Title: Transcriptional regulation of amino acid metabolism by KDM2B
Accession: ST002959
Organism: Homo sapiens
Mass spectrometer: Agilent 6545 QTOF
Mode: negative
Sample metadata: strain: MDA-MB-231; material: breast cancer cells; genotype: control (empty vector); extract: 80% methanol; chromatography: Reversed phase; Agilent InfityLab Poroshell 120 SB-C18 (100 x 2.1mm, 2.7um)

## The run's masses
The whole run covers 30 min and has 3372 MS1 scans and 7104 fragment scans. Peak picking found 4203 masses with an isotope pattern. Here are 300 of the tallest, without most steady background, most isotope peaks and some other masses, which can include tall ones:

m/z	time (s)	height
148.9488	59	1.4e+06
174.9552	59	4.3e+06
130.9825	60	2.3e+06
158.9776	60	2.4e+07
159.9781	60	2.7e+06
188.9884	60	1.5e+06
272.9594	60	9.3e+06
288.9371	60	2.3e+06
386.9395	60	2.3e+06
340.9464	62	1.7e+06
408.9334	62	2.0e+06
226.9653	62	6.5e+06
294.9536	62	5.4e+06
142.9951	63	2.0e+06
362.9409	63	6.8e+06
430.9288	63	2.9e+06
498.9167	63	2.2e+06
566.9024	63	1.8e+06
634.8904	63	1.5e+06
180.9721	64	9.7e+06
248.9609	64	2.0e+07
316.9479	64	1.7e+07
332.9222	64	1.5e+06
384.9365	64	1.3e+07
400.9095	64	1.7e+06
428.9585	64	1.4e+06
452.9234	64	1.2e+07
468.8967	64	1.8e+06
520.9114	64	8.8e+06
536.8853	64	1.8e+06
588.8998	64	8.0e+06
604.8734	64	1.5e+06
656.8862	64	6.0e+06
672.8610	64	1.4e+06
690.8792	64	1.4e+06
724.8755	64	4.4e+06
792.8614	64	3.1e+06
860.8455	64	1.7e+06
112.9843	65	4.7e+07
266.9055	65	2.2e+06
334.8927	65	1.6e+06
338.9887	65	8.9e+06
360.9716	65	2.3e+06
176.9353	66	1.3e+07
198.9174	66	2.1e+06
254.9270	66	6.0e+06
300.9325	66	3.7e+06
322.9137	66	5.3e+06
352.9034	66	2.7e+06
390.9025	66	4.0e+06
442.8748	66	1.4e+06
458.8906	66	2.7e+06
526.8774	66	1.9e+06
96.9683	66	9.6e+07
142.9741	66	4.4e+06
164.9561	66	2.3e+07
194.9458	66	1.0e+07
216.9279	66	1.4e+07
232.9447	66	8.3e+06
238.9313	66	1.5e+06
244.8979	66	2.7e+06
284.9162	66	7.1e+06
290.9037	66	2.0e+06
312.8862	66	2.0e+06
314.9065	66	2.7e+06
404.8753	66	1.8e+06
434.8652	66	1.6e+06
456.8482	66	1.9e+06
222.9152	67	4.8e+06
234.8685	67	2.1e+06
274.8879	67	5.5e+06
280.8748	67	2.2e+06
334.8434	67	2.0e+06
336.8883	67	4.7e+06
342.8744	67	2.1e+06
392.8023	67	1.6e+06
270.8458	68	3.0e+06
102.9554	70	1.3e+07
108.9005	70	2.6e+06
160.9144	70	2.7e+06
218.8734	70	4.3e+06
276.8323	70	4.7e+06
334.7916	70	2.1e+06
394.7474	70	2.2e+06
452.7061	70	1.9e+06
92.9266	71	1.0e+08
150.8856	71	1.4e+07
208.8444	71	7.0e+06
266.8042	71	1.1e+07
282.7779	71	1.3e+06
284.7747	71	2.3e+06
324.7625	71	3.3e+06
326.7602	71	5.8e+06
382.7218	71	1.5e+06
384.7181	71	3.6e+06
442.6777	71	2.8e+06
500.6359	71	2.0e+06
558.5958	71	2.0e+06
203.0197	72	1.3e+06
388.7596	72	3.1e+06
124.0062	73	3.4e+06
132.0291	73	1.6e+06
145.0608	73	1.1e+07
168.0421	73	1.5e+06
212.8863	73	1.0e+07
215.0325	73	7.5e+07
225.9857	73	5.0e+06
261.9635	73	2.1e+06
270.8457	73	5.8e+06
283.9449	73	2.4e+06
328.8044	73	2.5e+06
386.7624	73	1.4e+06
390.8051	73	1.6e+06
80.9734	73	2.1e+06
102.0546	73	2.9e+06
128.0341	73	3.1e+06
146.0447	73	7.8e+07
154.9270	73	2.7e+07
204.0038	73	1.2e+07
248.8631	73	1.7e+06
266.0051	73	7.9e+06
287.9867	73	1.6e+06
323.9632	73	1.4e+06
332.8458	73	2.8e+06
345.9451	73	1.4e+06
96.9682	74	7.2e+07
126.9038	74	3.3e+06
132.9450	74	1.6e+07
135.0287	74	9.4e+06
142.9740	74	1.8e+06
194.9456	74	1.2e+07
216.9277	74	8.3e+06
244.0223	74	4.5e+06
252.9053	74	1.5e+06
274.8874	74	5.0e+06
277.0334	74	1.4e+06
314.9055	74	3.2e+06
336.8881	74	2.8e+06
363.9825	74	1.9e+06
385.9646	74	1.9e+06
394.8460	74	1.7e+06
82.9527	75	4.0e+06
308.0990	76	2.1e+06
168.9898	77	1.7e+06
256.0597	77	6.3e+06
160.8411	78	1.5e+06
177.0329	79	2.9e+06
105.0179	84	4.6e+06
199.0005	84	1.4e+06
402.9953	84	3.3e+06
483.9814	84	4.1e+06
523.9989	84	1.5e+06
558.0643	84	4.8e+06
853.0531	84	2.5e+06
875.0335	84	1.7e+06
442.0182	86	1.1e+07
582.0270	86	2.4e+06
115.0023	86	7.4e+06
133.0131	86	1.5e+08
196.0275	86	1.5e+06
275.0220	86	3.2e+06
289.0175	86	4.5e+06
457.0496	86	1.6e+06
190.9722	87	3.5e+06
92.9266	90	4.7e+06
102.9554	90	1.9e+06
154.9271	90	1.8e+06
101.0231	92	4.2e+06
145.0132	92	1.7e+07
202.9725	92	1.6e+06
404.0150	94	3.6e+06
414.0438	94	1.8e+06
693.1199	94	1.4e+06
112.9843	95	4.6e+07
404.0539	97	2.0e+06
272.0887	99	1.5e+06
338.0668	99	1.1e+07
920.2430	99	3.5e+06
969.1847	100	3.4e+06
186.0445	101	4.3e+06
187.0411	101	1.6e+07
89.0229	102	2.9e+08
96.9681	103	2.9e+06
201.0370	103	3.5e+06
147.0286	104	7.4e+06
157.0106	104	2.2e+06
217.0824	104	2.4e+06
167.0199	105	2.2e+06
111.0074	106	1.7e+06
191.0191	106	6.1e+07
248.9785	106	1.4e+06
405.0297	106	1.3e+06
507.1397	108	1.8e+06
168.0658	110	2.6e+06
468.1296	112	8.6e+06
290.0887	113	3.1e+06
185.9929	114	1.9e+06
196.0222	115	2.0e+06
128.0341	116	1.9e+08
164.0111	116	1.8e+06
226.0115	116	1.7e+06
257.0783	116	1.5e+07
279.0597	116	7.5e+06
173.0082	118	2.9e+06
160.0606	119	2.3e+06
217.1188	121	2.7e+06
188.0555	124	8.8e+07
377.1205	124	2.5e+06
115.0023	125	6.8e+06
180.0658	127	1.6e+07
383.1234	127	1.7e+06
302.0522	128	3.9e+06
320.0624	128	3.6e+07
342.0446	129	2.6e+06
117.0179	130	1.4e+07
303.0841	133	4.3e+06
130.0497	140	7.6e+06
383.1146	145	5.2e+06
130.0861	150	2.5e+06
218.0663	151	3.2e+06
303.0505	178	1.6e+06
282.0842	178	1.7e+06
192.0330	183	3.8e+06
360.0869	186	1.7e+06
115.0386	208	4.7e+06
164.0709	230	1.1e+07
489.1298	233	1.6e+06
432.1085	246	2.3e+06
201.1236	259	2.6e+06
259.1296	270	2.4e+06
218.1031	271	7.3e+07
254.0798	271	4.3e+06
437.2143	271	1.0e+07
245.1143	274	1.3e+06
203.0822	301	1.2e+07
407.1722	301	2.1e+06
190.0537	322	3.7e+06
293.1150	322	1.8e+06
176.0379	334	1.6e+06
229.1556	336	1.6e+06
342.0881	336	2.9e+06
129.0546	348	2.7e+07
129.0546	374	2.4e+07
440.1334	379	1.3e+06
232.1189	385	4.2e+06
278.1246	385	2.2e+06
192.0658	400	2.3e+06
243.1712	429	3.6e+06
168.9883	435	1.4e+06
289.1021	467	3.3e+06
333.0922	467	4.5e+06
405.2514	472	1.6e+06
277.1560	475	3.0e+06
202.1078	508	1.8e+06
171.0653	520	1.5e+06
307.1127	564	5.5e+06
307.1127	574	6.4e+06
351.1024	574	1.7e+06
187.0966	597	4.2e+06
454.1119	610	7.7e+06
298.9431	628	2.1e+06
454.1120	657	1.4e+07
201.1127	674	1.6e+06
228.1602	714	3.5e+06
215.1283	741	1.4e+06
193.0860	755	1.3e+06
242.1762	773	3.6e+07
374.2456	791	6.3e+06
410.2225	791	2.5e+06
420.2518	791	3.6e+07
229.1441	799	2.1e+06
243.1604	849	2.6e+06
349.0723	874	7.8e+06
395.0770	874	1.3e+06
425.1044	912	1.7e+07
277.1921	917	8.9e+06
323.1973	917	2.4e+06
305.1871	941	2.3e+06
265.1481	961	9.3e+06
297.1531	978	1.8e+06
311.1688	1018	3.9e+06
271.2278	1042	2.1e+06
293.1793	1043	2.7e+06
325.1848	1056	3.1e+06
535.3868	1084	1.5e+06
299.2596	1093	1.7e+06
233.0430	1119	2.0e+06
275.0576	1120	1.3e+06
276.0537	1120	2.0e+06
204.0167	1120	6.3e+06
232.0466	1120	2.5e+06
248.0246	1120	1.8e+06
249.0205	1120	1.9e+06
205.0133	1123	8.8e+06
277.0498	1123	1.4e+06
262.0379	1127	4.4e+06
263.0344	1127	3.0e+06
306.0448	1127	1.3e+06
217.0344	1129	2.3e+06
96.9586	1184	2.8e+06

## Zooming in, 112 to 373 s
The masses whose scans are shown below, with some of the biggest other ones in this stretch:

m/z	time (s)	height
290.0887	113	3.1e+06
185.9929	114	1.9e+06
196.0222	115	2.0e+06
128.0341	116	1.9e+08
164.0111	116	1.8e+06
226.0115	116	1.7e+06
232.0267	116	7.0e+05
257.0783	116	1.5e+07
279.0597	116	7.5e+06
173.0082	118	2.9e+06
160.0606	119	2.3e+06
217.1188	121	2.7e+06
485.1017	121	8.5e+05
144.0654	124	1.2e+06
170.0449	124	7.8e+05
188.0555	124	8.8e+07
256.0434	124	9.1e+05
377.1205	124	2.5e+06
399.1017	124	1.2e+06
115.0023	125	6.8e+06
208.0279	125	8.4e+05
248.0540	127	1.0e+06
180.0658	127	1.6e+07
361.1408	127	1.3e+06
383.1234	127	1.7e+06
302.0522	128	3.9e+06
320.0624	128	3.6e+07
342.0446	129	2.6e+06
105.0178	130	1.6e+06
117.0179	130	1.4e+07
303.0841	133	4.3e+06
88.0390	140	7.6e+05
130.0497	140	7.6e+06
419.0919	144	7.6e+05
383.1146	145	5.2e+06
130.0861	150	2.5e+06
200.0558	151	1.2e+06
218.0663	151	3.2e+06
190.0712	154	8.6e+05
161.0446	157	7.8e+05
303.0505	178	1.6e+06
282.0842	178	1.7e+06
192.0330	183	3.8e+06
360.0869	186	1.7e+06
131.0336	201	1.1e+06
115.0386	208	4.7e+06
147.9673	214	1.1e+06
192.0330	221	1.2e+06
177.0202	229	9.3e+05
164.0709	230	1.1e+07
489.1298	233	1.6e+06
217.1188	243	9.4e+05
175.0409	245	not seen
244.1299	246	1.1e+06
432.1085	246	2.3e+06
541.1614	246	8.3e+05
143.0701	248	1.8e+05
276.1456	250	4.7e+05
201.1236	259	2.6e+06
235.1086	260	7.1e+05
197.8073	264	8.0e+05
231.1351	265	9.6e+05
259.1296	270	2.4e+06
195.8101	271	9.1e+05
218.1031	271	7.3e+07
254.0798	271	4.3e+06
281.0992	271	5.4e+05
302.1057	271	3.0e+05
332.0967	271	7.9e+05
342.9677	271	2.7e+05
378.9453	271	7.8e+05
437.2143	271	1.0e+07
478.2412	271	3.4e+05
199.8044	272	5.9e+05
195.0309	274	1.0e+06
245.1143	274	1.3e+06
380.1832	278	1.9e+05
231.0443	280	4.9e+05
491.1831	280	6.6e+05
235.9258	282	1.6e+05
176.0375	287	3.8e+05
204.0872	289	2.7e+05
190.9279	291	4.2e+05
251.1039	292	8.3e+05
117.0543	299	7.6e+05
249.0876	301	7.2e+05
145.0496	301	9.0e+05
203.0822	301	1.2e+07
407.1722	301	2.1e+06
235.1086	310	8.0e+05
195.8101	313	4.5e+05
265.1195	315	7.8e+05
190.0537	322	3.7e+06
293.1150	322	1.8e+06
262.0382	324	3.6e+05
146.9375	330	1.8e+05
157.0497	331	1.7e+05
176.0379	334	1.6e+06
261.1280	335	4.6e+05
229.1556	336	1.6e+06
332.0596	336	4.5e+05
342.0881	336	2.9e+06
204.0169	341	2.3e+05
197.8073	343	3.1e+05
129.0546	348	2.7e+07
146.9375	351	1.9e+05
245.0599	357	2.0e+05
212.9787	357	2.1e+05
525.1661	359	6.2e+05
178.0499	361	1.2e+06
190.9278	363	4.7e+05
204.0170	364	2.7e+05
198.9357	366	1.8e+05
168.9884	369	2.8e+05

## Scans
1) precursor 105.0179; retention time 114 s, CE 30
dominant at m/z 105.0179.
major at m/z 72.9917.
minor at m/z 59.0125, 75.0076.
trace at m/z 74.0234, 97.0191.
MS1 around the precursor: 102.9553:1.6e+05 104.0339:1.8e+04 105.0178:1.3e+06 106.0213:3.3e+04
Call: Losses from the precursor: CH2O to 75.0076, CH4O to 72.9917, CH2O2 to 59.0125.

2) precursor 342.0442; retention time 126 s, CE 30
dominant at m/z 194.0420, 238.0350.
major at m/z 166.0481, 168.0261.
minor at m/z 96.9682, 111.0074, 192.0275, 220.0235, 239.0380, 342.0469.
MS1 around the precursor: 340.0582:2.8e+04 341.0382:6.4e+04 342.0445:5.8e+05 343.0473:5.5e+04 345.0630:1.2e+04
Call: C11H13NNaO10-; most likely C11H15NO10 as [M+Na-2H]-. No structure assigned. Estimated probability 0.93. Class: Carboxylic acids and derivatives. This ion alone may not settle the call.
Peak assignments: 220.0235 = C10H6NO5- | 194.0420 = C7H9NNaO4- | 168.0261 = C5H7NNaO4- | 166.0481 = C6H9NNaO3- | 111.0074 = C5H3O3-

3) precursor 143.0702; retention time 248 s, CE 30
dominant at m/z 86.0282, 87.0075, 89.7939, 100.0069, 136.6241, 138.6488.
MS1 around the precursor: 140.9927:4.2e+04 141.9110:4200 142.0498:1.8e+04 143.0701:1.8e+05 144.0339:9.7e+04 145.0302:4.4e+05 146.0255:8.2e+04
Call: C7H11O3-; most likely C7H12O3 as [M-H]-. No structure assigned. Some main peaks are unassigned, so the spectrum may be mixed.

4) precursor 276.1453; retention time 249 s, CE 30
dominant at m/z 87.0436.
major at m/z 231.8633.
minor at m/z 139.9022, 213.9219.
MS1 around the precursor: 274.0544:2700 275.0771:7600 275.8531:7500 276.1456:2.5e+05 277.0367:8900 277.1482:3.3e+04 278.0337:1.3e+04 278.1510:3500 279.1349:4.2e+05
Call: Tentative composition C12H22NO6-. A better scan would help confirm this. Estimated probability 0.85.
Peak assignments: 87.0436 = C4H7O2-

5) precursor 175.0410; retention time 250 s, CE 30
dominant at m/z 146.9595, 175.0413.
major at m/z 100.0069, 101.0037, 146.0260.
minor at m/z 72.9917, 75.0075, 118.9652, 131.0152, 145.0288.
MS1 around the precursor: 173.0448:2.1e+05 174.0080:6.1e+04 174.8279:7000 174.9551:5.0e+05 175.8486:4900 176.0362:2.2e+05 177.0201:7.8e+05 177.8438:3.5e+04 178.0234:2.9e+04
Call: Losses from the precursor: CH2O to 145.0288, C2H5NO2 to 100.0069.

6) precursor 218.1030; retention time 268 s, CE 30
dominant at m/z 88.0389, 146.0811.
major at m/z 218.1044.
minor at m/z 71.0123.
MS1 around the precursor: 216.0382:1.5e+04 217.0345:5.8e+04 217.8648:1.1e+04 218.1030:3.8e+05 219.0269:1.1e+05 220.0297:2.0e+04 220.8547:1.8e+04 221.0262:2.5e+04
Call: Best structure, with high confidence: pantothenic acid, CC(C)(CO)C(O)C(=O)NCCC(=O)O (C9H17NO5, [M-H]-). Estimated probability 0.97. Class: Organooxygen compounds.
Ranked candidates for C9H17NO5 [M-H]-: pantothenic acid, CC(C)(CO)C(O)C(=O)NCCC(=O)O (0.97) | other (0.03)
Peak assignments: 146.0811 = C6H12NO3- | 88.0389 = C3H6NO2- | 71.0123 = C3H3O2-

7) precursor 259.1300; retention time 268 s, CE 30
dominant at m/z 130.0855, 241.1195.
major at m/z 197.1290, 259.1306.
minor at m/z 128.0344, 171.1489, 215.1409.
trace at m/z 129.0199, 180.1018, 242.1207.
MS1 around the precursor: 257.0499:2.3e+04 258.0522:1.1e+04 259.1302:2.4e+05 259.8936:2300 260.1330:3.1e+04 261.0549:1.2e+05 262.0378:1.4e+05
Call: C11H19N2O5-; most likely C11H20N2O5 as [M-H]-. No structure assigned. The call may need more than this one scan. Estimated probability 0.70.
Ranked candidates for C11H20N2O5 [M-H]-: gamma-Glutamylleucine, CC(C)CC(NC(=O)CCC(N)C(=O)O)C(=O)O (0.12) | gamma-Glu-Ile, CCC(C)C(NC(=O)CCC(N)C(=O)O)C(=O)O (0.09) | other (0.79)
Peak assignments: 259.1306 = C11H19N2O5- (precursor) | 171.1489 = C9H19N2O- | 130.0855 = C6H12NO2- | 128.0344 = C5H6NO3-

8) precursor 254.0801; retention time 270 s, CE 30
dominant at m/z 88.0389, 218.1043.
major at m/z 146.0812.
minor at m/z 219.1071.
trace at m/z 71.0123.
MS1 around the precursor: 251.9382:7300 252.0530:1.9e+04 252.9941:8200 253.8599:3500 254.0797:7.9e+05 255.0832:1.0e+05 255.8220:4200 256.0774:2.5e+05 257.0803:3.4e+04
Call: Comes out with scan 6, and together they fit one molecule, C9H17NO5, as [M-H]- there and [M+Cl]- here. The ion is then C9H17ClNO5-.

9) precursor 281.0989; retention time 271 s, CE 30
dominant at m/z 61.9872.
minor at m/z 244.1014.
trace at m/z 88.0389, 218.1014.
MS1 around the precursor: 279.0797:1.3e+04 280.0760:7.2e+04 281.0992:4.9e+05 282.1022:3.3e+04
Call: Appears at about the same time as scan 6, and together they fit one molecule, C9H17NO5, as [M-H]- there and [M+NO3]- here. Without that clue: Candidate ion formulas, none certain: C9H17N2O8-, score 0.48.

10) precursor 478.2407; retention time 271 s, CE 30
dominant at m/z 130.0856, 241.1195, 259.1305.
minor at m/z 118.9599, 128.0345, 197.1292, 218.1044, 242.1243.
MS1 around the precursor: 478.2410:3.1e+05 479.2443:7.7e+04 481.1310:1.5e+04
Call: Candidate ion formulas, none certain: C20H36N3O10-, score 0.41.

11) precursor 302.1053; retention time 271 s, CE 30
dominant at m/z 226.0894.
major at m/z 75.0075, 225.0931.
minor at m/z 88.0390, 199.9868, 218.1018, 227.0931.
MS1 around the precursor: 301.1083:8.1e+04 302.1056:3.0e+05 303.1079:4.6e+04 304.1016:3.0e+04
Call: Unassigned.

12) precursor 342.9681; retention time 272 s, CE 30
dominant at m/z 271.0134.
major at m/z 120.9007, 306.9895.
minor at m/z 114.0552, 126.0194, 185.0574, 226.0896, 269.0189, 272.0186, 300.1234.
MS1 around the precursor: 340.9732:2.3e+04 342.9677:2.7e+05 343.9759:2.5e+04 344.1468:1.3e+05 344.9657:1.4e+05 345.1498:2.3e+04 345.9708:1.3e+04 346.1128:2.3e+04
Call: Losses from the precursor: HCl to 306.9895.

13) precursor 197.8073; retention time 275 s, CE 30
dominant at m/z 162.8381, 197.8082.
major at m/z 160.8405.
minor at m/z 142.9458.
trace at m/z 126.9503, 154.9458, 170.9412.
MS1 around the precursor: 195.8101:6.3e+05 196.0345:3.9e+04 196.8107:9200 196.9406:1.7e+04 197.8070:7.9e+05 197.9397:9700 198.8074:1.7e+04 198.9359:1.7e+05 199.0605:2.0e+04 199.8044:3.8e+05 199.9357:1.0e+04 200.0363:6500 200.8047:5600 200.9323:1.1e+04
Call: Likely inorganic or metal-containing ion. Estimated probability 0.80.

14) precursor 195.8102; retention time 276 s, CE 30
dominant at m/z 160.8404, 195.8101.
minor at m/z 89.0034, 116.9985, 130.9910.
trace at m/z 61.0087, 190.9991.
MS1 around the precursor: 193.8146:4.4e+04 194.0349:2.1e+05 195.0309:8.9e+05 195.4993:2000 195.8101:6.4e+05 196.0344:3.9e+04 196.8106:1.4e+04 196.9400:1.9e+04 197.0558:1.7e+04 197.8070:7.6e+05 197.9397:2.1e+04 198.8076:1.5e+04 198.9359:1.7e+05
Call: Likely inorganic or metal-containing ion. Estimated probability 0.80. The spectrum may be mixed.

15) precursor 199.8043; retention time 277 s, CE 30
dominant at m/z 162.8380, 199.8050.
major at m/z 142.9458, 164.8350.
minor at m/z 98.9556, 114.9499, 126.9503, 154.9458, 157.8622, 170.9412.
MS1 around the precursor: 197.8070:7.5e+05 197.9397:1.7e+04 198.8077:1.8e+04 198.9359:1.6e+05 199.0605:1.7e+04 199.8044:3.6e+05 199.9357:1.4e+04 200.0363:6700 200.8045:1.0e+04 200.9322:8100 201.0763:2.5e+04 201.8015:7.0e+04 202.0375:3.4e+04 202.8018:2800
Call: Likely inorganic or metal-containing ion. Estimated probability 0.80.

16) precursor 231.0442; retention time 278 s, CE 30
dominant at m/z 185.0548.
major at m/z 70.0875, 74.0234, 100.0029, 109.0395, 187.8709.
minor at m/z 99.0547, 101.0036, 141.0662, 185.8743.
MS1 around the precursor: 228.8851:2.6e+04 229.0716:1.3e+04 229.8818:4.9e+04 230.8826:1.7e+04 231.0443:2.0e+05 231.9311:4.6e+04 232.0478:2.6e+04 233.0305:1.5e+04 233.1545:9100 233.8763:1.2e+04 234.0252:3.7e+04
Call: Tentatively 2-[(3-acetyl-1,3-thiazolidine-4-carbonyl)amino]acetic acid, CC(=O)N1CSCC1C(=O)NCC(=O)O or a related isomer (C8H12N2O4S, [M-H]-). Estimated probability 0.51. Class: Carboxylic acids and derivatives. A better scan would help confirm this.
Peak assignments: 185.0548 = C7H9N2O4- | 141.0662 = C6H9N2O2- | 109.0395 = C5H5N2O- | 100.0029 = C3H2NO3- | 99.0547 = C4H7N2O- | 74.0234 = C2H4NO2-

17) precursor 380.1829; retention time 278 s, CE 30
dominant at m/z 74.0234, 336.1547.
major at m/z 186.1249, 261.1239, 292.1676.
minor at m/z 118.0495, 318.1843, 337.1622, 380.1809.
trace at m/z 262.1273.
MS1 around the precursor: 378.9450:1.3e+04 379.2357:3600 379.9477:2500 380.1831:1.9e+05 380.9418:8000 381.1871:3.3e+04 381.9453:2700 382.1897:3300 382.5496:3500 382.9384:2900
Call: Tentatively Tyr-Val-Thr, CC(C)C(NC(=O)C(N)Cc1ccc(O)cc1)C(=O)NC(C(=O)O)C(C)O or a related isomer (C18H27N3O6, [M-H]-). Estimated probability 0.52.
Peak assignments: 380.1809 = C18H26N3O6- (precursor) | 336.1547 = C16H22N3O5- | 261.1239 = C17H15N3-• | 118.0495 = C4H8NO3- | 74.0234 = C2H4NO2-

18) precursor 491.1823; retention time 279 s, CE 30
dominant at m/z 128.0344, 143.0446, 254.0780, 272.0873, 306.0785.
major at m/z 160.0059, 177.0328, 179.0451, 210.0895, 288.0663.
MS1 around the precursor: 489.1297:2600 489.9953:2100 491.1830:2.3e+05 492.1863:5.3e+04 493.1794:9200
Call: Candidate ion formulas, none certain: C19H31N4O9S-, score 0.21.

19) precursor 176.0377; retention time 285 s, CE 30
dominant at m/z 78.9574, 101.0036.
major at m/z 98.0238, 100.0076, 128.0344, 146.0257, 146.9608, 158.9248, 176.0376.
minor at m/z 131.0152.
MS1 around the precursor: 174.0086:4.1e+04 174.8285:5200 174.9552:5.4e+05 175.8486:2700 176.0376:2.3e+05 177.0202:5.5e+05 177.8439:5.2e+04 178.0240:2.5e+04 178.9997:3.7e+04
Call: Losses from the precursor: CH2O to 146.0257, CH4S to 128.0344.

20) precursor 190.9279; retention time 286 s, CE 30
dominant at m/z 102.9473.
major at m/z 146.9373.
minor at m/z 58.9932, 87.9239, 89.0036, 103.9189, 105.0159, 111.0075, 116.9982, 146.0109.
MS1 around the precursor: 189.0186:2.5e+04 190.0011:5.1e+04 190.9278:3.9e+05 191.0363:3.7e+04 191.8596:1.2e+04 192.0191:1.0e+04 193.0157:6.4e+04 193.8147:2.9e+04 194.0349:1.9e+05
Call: Likely inorganic or metal-containing ion. Estimated probability 0.80.

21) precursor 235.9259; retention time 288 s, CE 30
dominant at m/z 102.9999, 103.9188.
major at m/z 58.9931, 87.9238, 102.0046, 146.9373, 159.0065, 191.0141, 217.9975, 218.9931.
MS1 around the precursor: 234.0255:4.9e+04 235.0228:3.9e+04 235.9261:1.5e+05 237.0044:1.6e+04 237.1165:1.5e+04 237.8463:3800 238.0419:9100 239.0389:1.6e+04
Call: Probably not a sample metabolite as such: iron adduct ion, FeC4H4O8-. Estimated probability 0.72.

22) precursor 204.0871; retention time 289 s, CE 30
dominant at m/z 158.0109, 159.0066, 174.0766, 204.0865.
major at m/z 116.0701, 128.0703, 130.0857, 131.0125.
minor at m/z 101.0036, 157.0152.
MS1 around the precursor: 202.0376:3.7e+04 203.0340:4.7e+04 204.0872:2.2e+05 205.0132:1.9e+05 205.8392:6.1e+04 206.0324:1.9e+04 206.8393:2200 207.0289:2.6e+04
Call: C8H14NO5-; most likely C8H15NO5 as [M-H]-. No structure assigned.

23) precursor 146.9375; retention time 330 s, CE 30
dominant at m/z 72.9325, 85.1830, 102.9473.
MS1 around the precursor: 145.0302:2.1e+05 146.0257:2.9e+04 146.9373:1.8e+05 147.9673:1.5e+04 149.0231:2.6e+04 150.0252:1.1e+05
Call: Likely inorganic or metal-containing ion. A better scan would help confirm this. Estimated probability 0.78.

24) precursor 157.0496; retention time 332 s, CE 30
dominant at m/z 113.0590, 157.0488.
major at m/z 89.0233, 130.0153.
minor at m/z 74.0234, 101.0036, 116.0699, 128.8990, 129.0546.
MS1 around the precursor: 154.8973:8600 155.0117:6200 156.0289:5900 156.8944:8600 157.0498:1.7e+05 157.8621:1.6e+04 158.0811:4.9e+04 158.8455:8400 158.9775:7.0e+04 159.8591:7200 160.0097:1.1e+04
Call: Losses from the precursor: CO to 129.0546, CO2 to 113.0590.

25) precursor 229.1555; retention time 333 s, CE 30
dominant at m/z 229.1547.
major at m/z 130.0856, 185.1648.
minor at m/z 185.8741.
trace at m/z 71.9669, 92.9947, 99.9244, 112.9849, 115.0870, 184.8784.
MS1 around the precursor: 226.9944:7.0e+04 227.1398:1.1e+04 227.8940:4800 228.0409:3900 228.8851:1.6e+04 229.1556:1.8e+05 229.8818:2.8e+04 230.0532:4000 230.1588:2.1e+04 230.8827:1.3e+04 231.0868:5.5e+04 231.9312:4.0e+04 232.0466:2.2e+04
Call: Losses from the precursor: CO2 to 185.1648.

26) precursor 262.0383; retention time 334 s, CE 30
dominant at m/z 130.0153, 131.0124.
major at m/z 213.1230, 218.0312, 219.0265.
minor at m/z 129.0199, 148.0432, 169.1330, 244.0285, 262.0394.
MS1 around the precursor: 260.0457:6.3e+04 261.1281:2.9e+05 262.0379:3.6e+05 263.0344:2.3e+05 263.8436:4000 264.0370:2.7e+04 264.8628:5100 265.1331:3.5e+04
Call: Likely metal adduct ion. Estimated probability 0.60.

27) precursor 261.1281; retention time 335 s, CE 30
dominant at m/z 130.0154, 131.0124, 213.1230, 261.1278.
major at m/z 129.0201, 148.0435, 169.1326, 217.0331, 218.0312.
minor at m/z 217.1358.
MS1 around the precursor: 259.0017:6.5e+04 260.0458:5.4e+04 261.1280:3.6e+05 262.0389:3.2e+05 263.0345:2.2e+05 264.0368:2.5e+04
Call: Losses from the precursor: CO2 to 217.1358, CH4S to 213.1230.

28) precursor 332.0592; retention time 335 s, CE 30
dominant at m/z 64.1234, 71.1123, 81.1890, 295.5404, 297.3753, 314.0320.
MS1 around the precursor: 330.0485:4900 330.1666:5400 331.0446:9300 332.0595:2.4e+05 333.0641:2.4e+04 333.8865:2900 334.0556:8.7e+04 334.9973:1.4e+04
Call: Tentative composition C11H15ClN5O3S-. This ion alone may not settle the call. Some main peaks are unassigned, so the spectrum may be mixed.

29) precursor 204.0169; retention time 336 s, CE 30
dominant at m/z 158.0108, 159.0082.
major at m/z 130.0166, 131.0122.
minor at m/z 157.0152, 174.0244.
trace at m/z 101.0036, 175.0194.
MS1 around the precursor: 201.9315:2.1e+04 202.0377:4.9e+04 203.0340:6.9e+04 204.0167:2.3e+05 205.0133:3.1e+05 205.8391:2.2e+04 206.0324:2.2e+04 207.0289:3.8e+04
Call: Losses from the precursor: CH2O2 to 158.0108, C2H2O3 to 130.0166.

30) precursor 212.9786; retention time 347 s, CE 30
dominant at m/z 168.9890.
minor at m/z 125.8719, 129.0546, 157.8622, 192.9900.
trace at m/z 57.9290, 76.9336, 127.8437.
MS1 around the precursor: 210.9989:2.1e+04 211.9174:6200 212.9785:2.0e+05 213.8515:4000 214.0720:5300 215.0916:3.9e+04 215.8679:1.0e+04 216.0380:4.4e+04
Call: [M-H]- of C4HF7O2, probably PFBA, O=C(O)C(F)(F)C(F)(F)C(F)(F)F. A better scan would help confirm this. Estimated probability 0.88.
Ranked candidates for C4HF7O2 [M-H]-: PFBA, O=C(O)C(F)(F)C(F)(F)C(F)(F)F (0.88) | other (0.12)
Peak assignments: 168.9890 = C3F7-

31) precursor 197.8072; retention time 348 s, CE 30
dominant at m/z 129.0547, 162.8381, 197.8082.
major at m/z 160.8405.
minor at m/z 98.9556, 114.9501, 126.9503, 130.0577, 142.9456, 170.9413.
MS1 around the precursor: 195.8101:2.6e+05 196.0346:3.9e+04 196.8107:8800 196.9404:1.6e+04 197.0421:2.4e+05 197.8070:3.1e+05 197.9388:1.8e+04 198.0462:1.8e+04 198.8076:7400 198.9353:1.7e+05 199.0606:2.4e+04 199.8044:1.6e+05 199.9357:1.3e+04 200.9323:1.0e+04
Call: Likely inorganic or metal-containing ion. Estimated probability 0.80.

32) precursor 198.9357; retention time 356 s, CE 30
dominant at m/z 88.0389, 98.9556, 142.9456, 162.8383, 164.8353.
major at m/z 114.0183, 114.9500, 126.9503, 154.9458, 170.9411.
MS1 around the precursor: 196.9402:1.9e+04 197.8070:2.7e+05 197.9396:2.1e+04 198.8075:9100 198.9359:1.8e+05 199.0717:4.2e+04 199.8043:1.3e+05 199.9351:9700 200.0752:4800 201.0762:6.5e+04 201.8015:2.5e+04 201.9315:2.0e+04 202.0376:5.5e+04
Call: Likely inorganic or metal-containing ion. Estimated probability 0.80.

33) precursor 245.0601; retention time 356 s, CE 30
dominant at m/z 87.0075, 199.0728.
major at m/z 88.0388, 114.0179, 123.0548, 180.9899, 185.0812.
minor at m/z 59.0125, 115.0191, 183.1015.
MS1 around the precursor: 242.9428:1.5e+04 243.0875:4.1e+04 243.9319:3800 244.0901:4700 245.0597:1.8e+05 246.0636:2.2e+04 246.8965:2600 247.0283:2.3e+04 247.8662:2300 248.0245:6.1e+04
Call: Unknown.

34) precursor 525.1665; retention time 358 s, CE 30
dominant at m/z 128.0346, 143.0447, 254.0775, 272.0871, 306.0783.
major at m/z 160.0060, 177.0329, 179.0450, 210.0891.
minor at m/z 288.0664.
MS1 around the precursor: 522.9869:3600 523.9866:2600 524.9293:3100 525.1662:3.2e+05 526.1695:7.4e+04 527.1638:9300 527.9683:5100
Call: Candidate ion formulas, none certain: C22H29N4O9S-, score 0.15.

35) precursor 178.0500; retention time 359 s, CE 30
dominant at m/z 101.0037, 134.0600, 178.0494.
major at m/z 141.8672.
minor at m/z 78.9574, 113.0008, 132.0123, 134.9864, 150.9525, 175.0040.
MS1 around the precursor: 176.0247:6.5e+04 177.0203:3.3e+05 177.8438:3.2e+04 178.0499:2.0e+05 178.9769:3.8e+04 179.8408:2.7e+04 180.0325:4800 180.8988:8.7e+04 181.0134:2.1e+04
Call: C9H8NO3-; most likely C9H9NO3 as [M-H]-. No structure assigned.

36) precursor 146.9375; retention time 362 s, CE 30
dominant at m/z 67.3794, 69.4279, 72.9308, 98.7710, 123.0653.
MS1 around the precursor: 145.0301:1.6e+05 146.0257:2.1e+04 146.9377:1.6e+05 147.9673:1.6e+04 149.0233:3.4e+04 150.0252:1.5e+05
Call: Likely inorganic or metal-containing ion. A better scan would help confirm this. Estimated probability 0.78.

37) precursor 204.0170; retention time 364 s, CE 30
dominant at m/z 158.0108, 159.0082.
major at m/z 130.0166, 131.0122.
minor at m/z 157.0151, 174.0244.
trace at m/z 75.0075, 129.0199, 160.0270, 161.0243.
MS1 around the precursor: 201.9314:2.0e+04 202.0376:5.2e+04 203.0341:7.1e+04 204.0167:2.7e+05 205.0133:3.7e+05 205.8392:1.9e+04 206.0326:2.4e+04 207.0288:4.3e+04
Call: Losses from the precursor: CH2O2 to 158.0108, C2H2O3 to 130.0166.

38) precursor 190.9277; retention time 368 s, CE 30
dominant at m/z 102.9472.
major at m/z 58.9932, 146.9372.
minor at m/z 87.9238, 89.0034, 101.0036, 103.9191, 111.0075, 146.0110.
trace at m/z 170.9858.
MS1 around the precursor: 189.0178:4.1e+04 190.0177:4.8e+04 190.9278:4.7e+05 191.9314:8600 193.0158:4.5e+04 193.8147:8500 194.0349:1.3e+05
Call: Likely inorganic or metal-containing ion. Estimated probability 0.80.

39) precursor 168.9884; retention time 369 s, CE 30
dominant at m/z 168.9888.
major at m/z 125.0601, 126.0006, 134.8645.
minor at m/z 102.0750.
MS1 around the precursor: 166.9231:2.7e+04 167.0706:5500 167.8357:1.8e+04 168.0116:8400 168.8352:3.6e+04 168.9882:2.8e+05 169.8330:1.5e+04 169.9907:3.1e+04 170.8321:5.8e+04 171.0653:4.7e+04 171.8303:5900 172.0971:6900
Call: Likely inorganic or metal-containing ion. A better scan would help confirm this. Estimated probability 0.78.

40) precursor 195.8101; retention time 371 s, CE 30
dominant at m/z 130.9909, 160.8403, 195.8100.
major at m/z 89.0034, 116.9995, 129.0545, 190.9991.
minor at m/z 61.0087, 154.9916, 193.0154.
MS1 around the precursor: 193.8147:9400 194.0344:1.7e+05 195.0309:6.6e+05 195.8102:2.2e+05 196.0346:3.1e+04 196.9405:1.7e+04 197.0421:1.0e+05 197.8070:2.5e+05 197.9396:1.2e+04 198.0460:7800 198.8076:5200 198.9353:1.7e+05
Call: Likely inorganic or metal-containing ion. A better scan would help confirm this. Estimated probability 0.78. The spectrum may be mixed.

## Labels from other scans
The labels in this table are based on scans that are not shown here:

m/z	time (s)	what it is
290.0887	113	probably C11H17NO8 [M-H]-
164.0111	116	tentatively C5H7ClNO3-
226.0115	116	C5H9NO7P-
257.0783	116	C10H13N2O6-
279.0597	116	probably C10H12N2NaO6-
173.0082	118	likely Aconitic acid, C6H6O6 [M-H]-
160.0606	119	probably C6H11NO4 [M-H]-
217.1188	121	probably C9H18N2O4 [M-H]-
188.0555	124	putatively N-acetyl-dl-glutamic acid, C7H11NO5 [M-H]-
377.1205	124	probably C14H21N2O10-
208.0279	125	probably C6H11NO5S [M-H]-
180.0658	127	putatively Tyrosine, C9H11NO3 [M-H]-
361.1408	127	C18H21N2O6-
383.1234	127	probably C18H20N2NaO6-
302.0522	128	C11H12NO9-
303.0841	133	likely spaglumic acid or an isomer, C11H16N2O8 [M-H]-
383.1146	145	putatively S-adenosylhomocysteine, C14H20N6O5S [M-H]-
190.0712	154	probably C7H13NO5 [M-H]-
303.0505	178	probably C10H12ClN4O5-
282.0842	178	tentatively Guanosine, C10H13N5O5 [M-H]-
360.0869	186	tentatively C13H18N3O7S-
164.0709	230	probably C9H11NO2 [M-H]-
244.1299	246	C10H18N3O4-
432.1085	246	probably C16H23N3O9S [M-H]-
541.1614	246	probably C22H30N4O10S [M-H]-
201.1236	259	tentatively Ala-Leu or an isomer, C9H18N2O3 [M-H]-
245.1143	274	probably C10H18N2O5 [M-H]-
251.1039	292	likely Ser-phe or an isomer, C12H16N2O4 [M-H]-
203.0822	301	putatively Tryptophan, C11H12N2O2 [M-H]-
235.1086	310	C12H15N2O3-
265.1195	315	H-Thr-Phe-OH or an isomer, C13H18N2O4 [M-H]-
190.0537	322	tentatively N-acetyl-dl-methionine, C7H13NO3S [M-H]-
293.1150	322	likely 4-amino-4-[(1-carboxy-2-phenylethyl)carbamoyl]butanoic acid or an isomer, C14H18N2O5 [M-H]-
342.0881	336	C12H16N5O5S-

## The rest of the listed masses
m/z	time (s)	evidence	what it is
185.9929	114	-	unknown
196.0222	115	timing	probably [M-H+HCOONa]- of the molecule that gives 164.0111 (tentatively C5H7NO3)
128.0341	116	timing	probably [M-H]- of the molecule that gives 164.0111 (tentatively C5H7NO3)
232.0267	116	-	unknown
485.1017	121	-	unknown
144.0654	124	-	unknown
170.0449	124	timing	probably [M-H-H2O]- of the molecule that gives 188.0555 (putatively N-acetyl-dl-glutamic acid)
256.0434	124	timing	probably [M-H+HCOONa]- of the molecule that gives 188.0555 (putatively N-acetyl-dl-glutamic acid)
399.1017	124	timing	probably [2M+Na-2H]- of the molecule that gives 188.0555 (putatively N-acetyl-dl-glutamic acid)
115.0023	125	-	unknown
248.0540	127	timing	probably [M-H+HCOONa]- of the molecule that gives 180.0658 (putatively Tyrosine)
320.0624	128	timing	probably [M-H]- of the molecule that gives 342.0446 (C11H15NO10)
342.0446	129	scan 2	probably C11H15NO10 [M+Na-2H]-
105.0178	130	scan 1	unknown
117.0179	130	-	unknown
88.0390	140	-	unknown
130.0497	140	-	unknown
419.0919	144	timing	probably [M+Cl]- of the molecule that gives 383.1146 (putatively S-adenosylhomocysteine)
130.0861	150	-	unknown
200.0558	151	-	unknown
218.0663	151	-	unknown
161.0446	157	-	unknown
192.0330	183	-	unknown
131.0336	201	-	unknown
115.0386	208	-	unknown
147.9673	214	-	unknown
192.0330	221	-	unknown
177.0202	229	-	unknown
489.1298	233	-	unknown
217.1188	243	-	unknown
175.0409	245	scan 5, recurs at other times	unknown (perhaps background, or a peak's tail)
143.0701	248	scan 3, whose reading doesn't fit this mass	unknown
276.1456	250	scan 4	tentatively C12H22NO6-
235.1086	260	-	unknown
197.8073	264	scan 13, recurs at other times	probably an inorganic or metal-containing ion (perhaps background, or a peak's tail)
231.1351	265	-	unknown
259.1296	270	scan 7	probably C11H20N2O5 [M-H]-
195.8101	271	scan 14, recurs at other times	probably an inorganic or metal-containing ion (perhaps background, or a peak's tail)
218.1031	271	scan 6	pantothenic acid, C9H17NO5 [M-H]-
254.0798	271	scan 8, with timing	probably [M+Cl]- of the molecule that gives 218.1031 (pantothenic acid)
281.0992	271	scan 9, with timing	probably [M+NO3]- of the molecule that gives 218.1031 (pantothenic acid)
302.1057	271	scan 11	unknown
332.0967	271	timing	probably [M+CF3COO]- of the molecule that gives 218.1031 (pantothenic acid)
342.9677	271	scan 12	unknown
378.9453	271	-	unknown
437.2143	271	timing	probably [2M-H]- of the molecule that gives 218.1031 (pantothenic acid)
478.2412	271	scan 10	unknown
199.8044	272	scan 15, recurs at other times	probably an inorganic or metal-containing ion (perhaps background, or a peak's tail)
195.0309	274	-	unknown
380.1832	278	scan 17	tentatively Tyr-Val-Thr or an isomer, C18H27N3O6 [M-H]-
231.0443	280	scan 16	tentatively 2-[(3-acetyl-1,3-thiazolidine-4-carbonyl)amino]acetic acid or an isomer, C8H12N2O4S [M-H]-
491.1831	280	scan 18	unknown
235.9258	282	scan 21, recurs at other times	probably an iron adduct ion (perhaps background, or a peak's tail)
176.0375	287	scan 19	unknown
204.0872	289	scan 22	probably C8H15NO5 [M-H]-
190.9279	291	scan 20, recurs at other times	probably an inorganic or metal-containing ion (perhaps background, or a peak's tail)
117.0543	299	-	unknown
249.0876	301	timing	probably [M+HCOO]- of the molecule that gives 203.0822 (putatively Tryptophan)
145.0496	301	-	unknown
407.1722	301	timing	probably [2M-H]- of the molecule that gives 203.0822 (putatively Tryptophan)
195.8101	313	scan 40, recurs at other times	probably an inorganic or metal-containing ion (perhaps background, or a peak's tail)
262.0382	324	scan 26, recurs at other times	probably a metal adduct ion (perhaps background, or a peak's tail)
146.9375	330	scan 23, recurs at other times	probably an inorganic or metal-containing ion (perhaps background, or a peak's tail)
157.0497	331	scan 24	unknown
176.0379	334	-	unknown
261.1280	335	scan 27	unknown
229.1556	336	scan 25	unknown
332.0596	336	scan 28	tentatively C11H15ClN5O3S- (the spectrum may be mixed)
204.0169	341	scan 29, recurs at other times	unknown (perhaps background, or a peak's tail)
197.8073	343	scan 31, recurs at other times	probably an inorganic or metal-containing ion (perhaps background, or a peak's tail)
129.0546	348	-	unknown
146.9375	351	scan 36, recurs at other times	probably an inorganic or metal-containing ion (perhaps background, or a peak's tail)
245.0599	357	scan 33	unknown
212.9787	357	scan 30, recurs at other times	likely PFBA, C4HF7O2 [M-H]-, usually a lab contaminant (perhaps background, or a peak's tail)
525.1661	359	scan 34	unknown
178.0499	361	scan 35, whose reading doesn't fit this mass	unknown
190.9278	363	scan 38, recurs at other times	probably an inorganic or metal-containing ion (perhaps background, or a peak's tail)
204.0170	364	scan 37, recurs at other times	unknown (perhaps background, or a peak's tail)
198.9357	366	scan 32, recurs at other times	probably an inorganic or metal-containing ion (perhaps background, or a peak's tail)
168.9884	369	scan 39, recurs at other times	probably an inorganic or metal-containing ion (perhaps background, or a peak's tail)

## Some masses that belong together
- At 116 s, 3 masses probably come from one molecule, C5H7NO3: 164.0111 [M+Cl]-, 128.0341 [M-H]- and 196.0222 [M-H+HCOONa]-.
- At 124 s, 4 masses probably come from one molecule, putatively N-acetyl-dl-glutamic acid (C7H11NO5): 188.0555 [M-H]-, 256.0434 [M-H+HCOONa]-, 170.0449 [M-H-H2O]- and 399.1017 [2M+Na-2H]-.
- At 127 s, 2 masses probably come from one molecule, putatively Tyrosine (C9H11NO3): 180.0658 [M-H]- and 248.0540 [M-H+HCOONa]-.
- At 129 s, 2 masses probably come from one molecule, C11H15NO10: 342.0446 [M+Na-2H]- and 320.0624 [M-H]-.
- At 145 s, 2 masses probably come from one molecule, putatively S-adenosylhomocysteine (C14H20N6O5S): 383.1146 [M-H]- and 419.0919 [M+Cl]-.
- At 271 s, 5 masses probably come from one molecule, pantothenic acid (C9H17NO5): 218.1031 [M-H]-, 254.0798 [M+Cl]-, 281.0992 [M+NO3]-, 332.0967 [M+CF3COO]- and 437.2143 [2M-H]-.
- At 301 s, 3 masses probably come from one molecule, putatively Tryptophan (C11H12N2O2): 203.0822 [M-H]-, 249.0876 [M+HCOO]- and 407.1722 [2M-H]-.